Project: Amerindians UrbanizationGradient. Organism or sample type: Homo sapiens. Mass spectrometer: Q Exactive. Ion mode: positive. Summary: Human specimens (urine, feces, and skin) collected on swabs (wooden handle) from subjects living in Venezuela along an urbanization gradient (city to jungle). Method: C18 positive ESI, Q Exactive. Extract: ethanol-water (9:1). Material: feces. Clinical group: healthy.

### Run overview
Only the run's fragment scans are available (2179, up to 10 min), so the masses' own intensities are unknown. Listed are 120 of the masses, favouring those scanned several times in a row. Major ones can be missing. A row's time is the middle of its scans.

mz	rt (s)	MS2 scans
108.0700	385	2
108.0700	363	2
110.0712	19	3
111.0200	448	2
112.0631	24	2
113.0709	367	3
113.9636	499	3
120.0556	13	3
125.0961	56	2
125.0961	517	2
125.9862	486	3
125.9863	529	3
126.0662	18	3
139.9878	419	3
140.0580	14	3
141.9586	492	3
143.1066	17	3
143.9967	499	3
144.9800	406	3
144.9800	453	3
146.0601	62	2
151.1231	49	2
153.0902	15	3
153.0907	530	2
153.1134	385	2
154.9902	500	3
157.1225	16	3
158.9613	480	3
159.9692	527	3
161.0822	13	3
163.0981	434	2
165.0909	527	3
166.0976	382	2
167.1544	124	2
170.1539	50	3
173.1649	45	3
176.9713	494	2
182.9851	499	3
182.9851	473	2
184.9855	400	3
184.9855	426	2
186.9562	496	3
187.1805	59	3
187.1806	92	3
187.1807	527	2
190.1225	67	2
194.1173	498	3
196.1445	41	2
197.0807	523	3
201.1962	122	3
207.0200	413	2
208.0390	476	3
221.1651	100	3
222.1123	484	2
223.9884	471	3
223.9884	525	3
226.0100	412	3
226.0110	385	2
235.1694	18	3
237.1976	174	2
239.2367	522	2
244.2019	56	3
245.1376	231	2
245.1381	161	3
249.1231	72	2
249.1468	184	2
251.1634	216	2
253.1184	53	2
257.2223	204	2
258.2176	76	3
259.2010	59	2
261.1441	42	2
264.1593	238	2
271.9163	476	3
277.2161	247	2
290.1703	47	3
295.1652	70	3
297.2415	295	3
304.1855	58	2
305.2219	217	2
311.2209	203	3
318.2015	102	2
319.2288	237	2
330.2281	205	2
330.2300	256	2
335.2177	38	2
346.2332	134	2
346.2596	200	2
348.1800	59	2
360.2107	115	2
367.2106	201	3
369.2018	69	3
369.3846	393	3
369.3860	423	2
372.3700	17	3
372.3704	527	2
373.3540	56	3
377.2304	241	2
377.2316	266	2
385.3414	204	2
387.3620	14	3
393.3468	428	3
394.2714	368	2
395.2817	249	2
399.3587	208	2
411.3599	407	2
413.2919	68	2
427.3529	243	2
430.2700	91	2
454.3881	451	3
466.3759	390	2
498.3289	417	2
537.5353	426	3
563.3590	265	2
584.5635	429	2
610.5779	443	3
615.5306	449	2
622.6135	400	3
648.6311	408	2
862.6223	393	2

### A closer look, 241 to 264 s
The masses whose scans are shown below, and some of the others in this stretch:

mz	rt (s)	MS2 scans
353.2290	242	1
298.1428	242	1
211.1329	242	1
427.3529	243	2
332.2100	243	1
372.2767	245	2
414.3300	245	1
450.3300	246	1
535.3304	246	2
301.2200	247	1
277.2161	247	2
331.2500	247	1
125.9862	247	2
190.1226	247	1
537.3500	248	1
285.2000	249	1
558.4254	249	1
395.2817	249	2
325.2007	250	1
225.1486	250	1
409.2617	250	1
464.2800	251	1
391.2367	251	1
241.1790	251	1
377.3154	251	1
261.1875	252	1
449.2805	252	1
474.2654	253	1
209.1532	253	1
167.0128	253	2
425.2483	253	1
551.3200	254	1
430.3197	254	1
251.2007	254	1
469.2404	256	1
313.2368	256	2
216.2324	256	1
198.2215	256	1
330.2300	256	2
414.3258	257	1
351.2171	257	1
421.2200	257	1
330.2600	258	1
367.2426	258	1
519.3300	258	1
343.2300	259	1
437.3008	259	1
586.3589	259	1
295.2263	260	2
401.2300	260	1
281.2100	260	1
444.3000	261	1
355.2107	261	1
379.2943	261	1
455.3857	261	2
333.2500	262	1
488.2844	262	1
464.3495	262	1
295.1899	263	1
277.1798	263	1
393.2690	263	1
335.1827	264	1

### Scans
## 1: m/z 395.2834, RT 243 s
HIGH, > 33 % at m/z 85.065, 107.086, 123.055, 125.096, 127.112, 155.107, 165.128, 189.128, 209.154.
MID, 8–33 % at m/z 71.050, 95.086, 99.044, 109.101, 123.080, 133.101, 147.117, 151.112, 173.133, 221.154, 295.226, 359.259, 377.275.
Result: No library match. Formula: undetermined. Precursor loses H2O to 377.275. Low-mass fragments fit 173.133 C13H17+, 109.101 C8H13+, 107.086 C8H11+, 95.086 C7H11+, 85.065 C5H9O+.

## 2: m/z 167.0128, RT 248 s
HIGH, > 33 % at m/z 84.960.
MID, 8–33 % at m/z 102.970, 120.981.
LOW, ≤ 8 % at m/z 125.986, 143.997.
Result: Probably not a sample metabolite as such: calcium adduct ion, CaC5H7N2O2+. Estimated probability 0.89.

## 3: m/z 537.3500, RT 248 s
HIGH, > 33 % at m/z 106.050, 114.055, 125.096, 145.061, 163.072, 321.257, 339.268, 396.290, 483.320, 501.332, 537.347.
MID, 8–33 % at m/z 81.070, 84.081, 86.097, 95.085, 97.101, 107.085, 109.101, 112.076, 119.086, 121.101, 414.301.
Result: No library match. Formula: undetermined. Precursor loses 3 H2O to 483.320. Low-mass fragments fit 145.061 C5H9N2O3+, 114.055 C5H8NO2+, 106.050 C3H8NO3+, 95.085 C7H11+, 86.097 C5H12N+. Often a marker: 86.097 (leucine or isoleucine immonium); isomers are possible.

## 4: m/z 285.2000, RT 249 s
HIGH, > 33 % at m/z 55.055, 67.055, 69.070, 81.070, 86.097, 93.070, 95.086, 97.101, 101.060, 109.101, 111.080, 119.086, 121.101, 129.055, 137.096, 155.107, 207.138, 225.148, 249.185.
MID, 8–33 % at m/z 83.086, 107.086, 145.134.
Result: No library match. Formula: undetermined. Low-mass fragments fit 109.101 C8H13+, 97.101 C7H13+, 95.086 C7H11+, 86.097 C5H12N+, 81.070 C6H9+. Often a marker: 86.097 (leucine or isoleucine immonium); isomers are possible.

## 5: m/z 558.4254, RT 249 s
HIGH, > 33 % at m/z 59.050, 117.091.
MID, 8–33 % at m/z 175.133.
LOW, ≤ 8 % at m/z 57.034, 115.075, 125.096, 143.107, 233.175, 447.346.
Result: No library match. Ranked ion formulas (unconfirmed): C33H56N3O4+ 0.16. Low-mass fragments fit 59.050 C3H7O+, 57.034 C3H5O+.

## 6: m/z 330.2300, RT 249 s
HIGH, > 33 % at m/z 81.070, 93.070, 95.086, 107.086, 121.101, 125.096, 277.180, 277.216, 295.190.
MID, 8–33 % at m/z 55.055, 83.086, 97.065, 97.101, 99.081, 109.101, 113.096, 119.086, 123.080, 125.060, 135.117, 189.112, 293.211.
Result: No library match. Formula: undetermined. Low-mass fragments fit 109.101 C8H13+, 107.086 C8H11+, 95.086 C7H11+, 93.070 C7H9+, 81.070 C6H9+.

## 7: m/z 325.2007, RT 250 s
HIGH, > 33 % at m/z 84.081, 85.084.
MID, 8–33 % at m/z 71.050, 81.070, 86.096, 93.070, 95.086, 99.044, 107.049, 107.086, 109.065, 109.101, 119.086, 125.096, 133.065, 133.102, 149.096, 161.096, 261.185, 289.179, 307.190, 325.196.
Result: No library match. Formula: undetermined. Precursor loses H2O to 307.190, 2 H2O to 289.179, CH2O2 + H2O to 261.185. Low-mass fragments fit 109.101 C8H13+, 107.086 C8H11+, 95.086 C7H11+, 84.081 C5H10N+, 81.070 C6H9+. Often a marker: 84.081 (lysine or pipecolate immonium); isomers are possible.

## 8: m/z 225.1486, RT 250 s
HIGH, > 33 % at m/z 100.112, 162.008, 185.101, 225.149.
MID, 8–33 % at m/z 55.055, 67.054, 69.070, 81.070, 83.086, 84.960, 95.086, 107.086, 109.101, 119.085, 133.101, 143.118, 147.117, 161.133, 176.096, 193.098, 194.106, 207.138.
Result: Assigned ions: 207.138 C13H19O2+, 95.086 C7H11+, 83.086 C6H11+, 81.070 C6H9+. Ion C13H21O3+, likely [M+H]+ of C13H20O3; structure open. Estimated probability 0.76.

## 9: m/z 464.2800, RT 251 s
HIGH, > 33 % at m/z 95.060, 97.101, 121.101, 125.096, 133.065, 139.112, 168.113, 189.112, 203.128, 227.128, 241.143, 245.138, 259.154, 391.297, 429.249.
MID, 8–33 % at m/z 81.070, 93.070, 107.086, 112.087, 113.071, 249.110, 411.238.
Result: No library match. Formula: undetermined. Low-mass fragments fit 113.071 C5H9N2O+, 107.086 C8H11+, 97.101 C7H13+, 95.060 C5H7N2+, 81.070 C6H9+.

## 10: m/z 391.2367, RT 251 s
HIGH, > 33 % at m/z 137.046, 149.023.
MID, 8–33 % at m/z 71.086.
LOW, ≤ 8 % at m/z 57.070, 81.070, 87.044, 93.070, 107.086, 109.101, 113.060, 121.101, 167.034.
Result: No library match. Ranked ion formulas (unconfirmed): C17H35N4O4S+ 0.15. Low-mass fragments fit 87.044 C4H7O2+, 71.086 C5H11+, 57.070 C4H9+.

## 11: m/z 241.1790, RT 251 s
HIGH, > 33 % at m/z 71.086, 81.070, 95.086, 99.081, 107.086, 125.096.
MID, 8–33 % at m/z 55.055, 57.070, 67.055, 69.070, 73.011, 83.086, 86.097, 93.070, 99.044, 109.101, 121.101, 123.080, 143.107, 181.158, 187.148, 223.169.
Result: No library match. Formula: undetermined. Precursor loses H2O to 223.169, 3 H2O to 187.148, C2H4O2 to 181.158. Low-mass fragments fit 107.086 C8H11+, 95.086 C7H11+, 81.070 C6H9+, 71.086 C5H11+, 69.070 C5H9+.

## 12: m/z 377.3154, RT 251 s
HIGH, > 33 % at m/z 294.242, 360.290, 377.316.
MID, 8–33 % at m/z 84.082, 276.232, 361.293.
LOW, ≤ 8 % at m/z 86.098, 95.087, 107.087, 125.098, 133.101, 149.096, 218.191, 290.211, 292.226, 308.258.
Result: Fragments: 360.290 C23H38NO2+, 294.242 C18H32NO2+, 276.232 C18H30NO+. Ion formula C23H41N2O2+; adduct and structure open. Estimated probability 0.99.

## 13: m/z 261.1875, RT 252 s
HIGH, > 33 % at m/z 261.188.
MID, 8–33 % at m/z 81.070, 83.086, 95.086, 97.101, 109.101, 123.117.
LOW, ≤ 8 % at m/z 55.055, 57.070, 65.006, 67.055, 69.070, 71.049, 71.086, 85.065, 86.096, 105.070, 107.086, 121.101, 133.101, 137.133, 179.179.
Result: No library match. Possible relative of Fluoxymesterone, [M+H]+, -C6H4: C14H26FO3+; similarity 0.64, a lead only. Ranked ion formulas (unconfirmed): C14H29O2S+ 0.56. Top candidate: [M+H]+ of C14H28O2S. If C14H29O2S+: assigned product ions: 123.117 C9H15+, 109.101 C8H13+, 97.101 C7H13+, 95.086 C7H11+, 83.086 C6H11+, 81.070 C6H9+.

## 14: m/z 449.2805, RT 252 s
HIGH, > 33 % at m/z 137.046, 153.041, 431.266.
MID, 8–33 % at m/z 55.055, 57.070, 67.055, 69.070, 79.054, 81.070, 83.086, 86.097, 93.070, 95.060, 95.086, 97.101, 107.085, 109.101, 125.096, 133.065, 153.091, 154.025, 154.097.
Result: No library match. Formula: undetermined. Low-mass fragments fit 154.097 C7H12N3O+, 107.085 C8H11+, 97.101 C7H13+, 95.086 C7H11+, 81.070 C6H9+.

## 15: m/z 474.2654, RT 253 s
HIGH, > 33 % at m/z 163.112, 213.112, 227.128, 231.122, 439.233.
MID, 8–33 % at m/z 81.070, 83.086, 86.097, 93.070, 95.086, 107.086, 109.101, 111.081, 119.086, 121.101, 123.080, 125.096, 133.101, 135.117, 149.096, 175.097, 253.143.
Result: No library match. Ranked ion formulas (unconfirmed): C27H40NO4S+ 0.10. Low-mass fragments fit 163.112 C11H15O+, 107.086 C8H11+, 95.086 C7H11+, 93.070 C7H9+, 83.086 C6H11+.

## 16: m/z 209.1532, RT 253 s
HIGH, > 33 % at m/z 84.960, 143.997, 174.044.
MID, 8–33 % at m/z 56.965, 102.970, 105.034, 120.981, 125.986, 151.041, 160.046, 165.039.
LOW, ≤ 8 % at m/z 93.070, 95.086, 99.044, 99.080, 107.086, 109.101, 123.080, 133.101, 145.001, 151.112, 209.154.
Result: Peaks explained: 123.080 C8H11O+, 105.034 C7H5O+. Best ion formula, uncertain: C13H21O2+. Much of the strong signal is not assigned to this ion.

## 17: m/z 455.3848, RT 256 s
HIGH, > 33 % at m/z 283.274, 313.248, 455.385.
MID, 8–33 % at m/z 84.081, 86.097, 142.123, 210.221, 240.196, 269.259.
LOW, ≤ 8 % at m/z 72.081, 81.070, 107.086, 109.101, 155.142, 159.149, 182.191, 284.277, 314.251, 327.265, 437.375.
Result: Peaks explained: 313.248 C17H33N2O3+, 283.274 C17H35N2O+, 269.259 C16H33N2O+, 240.196 C14H26NO2+, 142.123 C8H16NO+, 84.081 C5H10N+. Best ion formula, uncertain: C26H51N2O4+. Estimated probability 0.53.

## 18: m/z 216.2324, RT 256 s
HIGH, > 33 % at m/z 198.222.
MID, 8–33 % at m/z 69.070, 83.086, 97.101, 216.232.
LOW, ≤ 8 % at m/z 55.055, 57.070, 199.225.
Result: Assigned ions: 198.222 C13H28N+, 69.070 C5H9+. A weak lead: SPB 13:0;O, C13H29NO, [M+H]+. Estimated probability 0.58.

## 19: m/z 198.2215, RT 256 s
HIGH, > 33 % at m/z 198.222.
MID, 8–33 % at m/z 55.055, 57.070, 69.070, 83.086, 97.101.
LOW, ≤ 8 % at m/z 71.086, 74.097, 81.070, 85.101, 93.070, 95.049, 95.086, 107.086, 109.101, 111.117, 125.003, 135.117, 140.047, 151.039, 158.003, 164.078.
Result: Comes out with scan 18, and the two masses fit one molecule, C13H29NO, as [M+H]+ there and [M+H-H2O]+ here. The ion is then C13H28N+.

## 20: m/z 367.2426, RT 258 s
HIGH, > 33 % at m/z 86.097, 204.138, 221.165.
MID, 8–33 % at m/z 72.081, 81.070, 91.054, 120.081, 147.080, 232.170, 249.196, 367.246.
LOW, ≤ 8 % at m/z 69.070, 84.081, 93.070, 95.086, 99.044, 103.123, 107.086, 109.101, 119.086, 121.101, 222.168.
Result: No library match. Formula: undetermined. Low-mass fragments fit 120.081 C8H10N+, 91.054 C7H7+, 86.097 C5H12N+, 81.070 C6H9+, 72.081 C4H10N+. Often a marker: 86.097 (leucine or isoleucine immonium); isomers are possible.

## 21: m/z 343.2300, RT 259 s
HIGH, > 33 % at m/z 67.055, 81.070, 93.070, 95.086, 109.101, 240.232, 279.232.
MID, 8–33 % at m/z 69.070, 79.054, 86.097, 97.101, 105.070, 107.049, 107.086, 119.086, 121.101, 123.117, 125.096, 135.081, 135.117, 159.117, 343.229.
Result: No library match. Formula: undetermined. Low-mass fragments fit 109.101 C8H13+, 95.086 C7H11+, 93.070 C7H9+, 81.070 C6H9+, 67.055 C5H7+.

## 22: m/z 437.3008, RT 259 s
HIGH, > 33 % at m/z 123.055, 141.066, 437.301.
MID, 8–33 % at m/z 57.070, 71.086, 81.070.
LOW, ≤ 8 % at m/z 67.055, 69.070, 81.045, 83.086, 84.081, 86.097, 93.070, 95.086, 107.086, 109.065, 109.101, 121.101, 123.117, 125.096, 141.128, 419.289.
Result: Assigned product ions: 141.066 C6H9N2O2+, 123.055 C6H7N2O+, 81.070 C6H9+, 71.086 C5H11+. Ion C24H41N2O5+, likely [M+H]+ of C24H40N2O5; structure open. Estimated probability 0.74.

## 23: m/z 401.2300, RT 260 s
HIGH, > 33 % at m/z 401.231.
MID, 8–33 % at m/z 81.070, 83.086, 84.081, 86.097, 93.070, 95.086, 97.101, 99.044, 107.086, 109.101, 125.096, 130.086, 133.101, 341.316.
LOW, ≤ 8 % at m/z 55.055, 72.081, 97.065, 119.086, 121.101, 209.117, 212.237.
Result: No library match. Formula: undetermined. Low-mass fragments fit 109.101 C8H13+, 107.086 C8H11+, 95.086 C7H11+, 84.081 C5H10N+, 81.070 C6H9+. Often a marker: 84.081 (lysine or pipecolate immonium); isomers are possible.

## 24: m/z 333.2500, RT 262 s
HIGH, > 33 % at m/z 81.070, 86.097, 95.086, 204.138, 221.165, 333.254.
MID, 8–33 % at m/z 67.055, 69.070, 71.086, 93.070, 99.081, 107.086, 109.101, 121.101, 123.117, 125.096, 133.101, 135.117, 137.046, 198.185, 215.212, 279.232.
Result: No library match. Ranked ion formulas (unconfirmed): C15H33N4O4+ 0.10. Low-mass fragments fit 107.086 C8H11+, 95.086 C7H11+, 86.097 C5H12N+, 81.070 C6H9+, 71.086 C5H11+. Often a marker: 86.097 (leucine or isoleucine immonium); isomers are possible.

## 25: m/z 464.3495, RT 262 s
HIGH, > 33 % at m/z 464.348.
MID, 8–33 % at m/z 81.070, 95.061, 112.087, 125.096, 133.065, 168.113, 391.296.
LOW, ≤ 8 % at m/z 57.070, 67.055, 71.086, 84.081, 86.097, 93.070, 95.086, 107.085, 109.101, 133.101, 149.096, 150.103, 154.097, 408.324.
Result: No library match. Ranked ion formulas (unconfirmed): C26H46N3O4+ 0.75. Top candidate: [M+H]+ of C26H45N3O4. If C26H46N3O4+: assigned ions: 391.296 C23H39N2O3+, 168.113 C8H14N3O+, 95.061 C5H7N2+.

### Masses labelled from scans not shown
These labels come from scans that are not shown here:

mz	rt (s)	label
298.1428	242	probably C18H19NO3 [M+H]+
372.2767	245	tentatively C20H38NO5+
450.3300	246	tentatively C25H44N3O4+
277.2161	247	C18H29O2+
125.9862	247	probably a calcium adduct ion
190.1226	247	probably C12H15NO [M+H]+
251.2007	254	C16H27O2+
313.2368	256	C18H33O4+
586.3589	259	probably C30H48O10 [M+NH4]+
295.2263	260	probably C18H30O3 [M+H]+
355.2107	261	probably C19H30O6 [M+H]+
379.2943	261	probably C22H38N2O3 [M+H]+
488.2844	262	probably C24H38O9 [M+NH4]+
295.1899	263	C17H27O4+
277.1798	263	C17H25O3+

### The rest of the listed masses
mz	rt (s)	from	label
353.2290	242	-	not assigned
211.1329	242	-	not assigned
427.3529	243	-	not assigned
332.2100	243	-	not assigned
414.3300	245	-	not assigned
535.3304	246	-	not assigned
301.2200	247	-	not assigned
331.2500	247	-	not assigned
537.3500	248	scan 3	not assigned
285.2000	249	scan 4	not assigned
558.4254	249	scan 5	not assigned
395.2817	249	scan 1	not assigned
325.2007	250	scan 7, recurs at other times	not assigned (perhaps background, or a peak's tail)
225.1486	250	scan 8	probably C13H20O3 [M+H]+
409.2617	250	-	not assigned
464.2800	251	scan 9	not assigned
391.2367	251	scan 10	not assigned
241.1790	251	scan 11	not assigned
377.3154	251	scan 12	C23H41N2O2+
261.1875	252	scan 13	not assigned
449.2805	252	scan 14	not assigned
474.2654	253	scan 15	not assigned
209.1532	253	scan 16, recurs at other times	tentatively C13H21O2+ (the spectrum may be mixed) (perhaps background, or a peak's tail)
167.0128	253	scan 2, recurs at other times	probably a calcium adduct ion (perhaps background, or a peak's tail)
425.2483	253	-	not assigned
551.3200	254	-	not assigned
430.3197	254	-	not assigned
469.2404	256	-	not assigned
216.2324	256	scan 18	tentatively SPB 13:0;O, C13H29NO [M+H]+
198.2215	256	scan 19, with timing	probably [M+H-H2O]+ of the molecule that gives 216.2324 (tentatively SPB 13:0;O)
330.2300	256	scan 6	not assigned
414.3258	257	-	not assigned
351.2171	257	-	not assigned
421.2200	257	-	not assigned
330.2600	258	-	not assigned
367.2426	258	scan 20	not assigned
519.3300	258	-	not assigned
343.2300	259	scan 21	not assigned
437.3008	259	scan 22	probably C24H40N2O5 [M+H]+
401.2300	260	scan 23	not assigned
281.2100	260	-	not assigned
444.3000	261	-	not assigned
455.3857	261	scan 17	tentatively C26H51N2O4+
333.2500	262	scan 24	not assigned
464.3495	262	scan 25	not assigned
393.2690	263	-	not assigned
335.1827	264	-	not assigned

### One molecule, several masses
- At 256 s, 2 masses probably come from one molecule, tentatively SPB 13:0;O (C13H29NO): 216.2324 [M+H]+ and 198.2215 [M+H-H2O]+.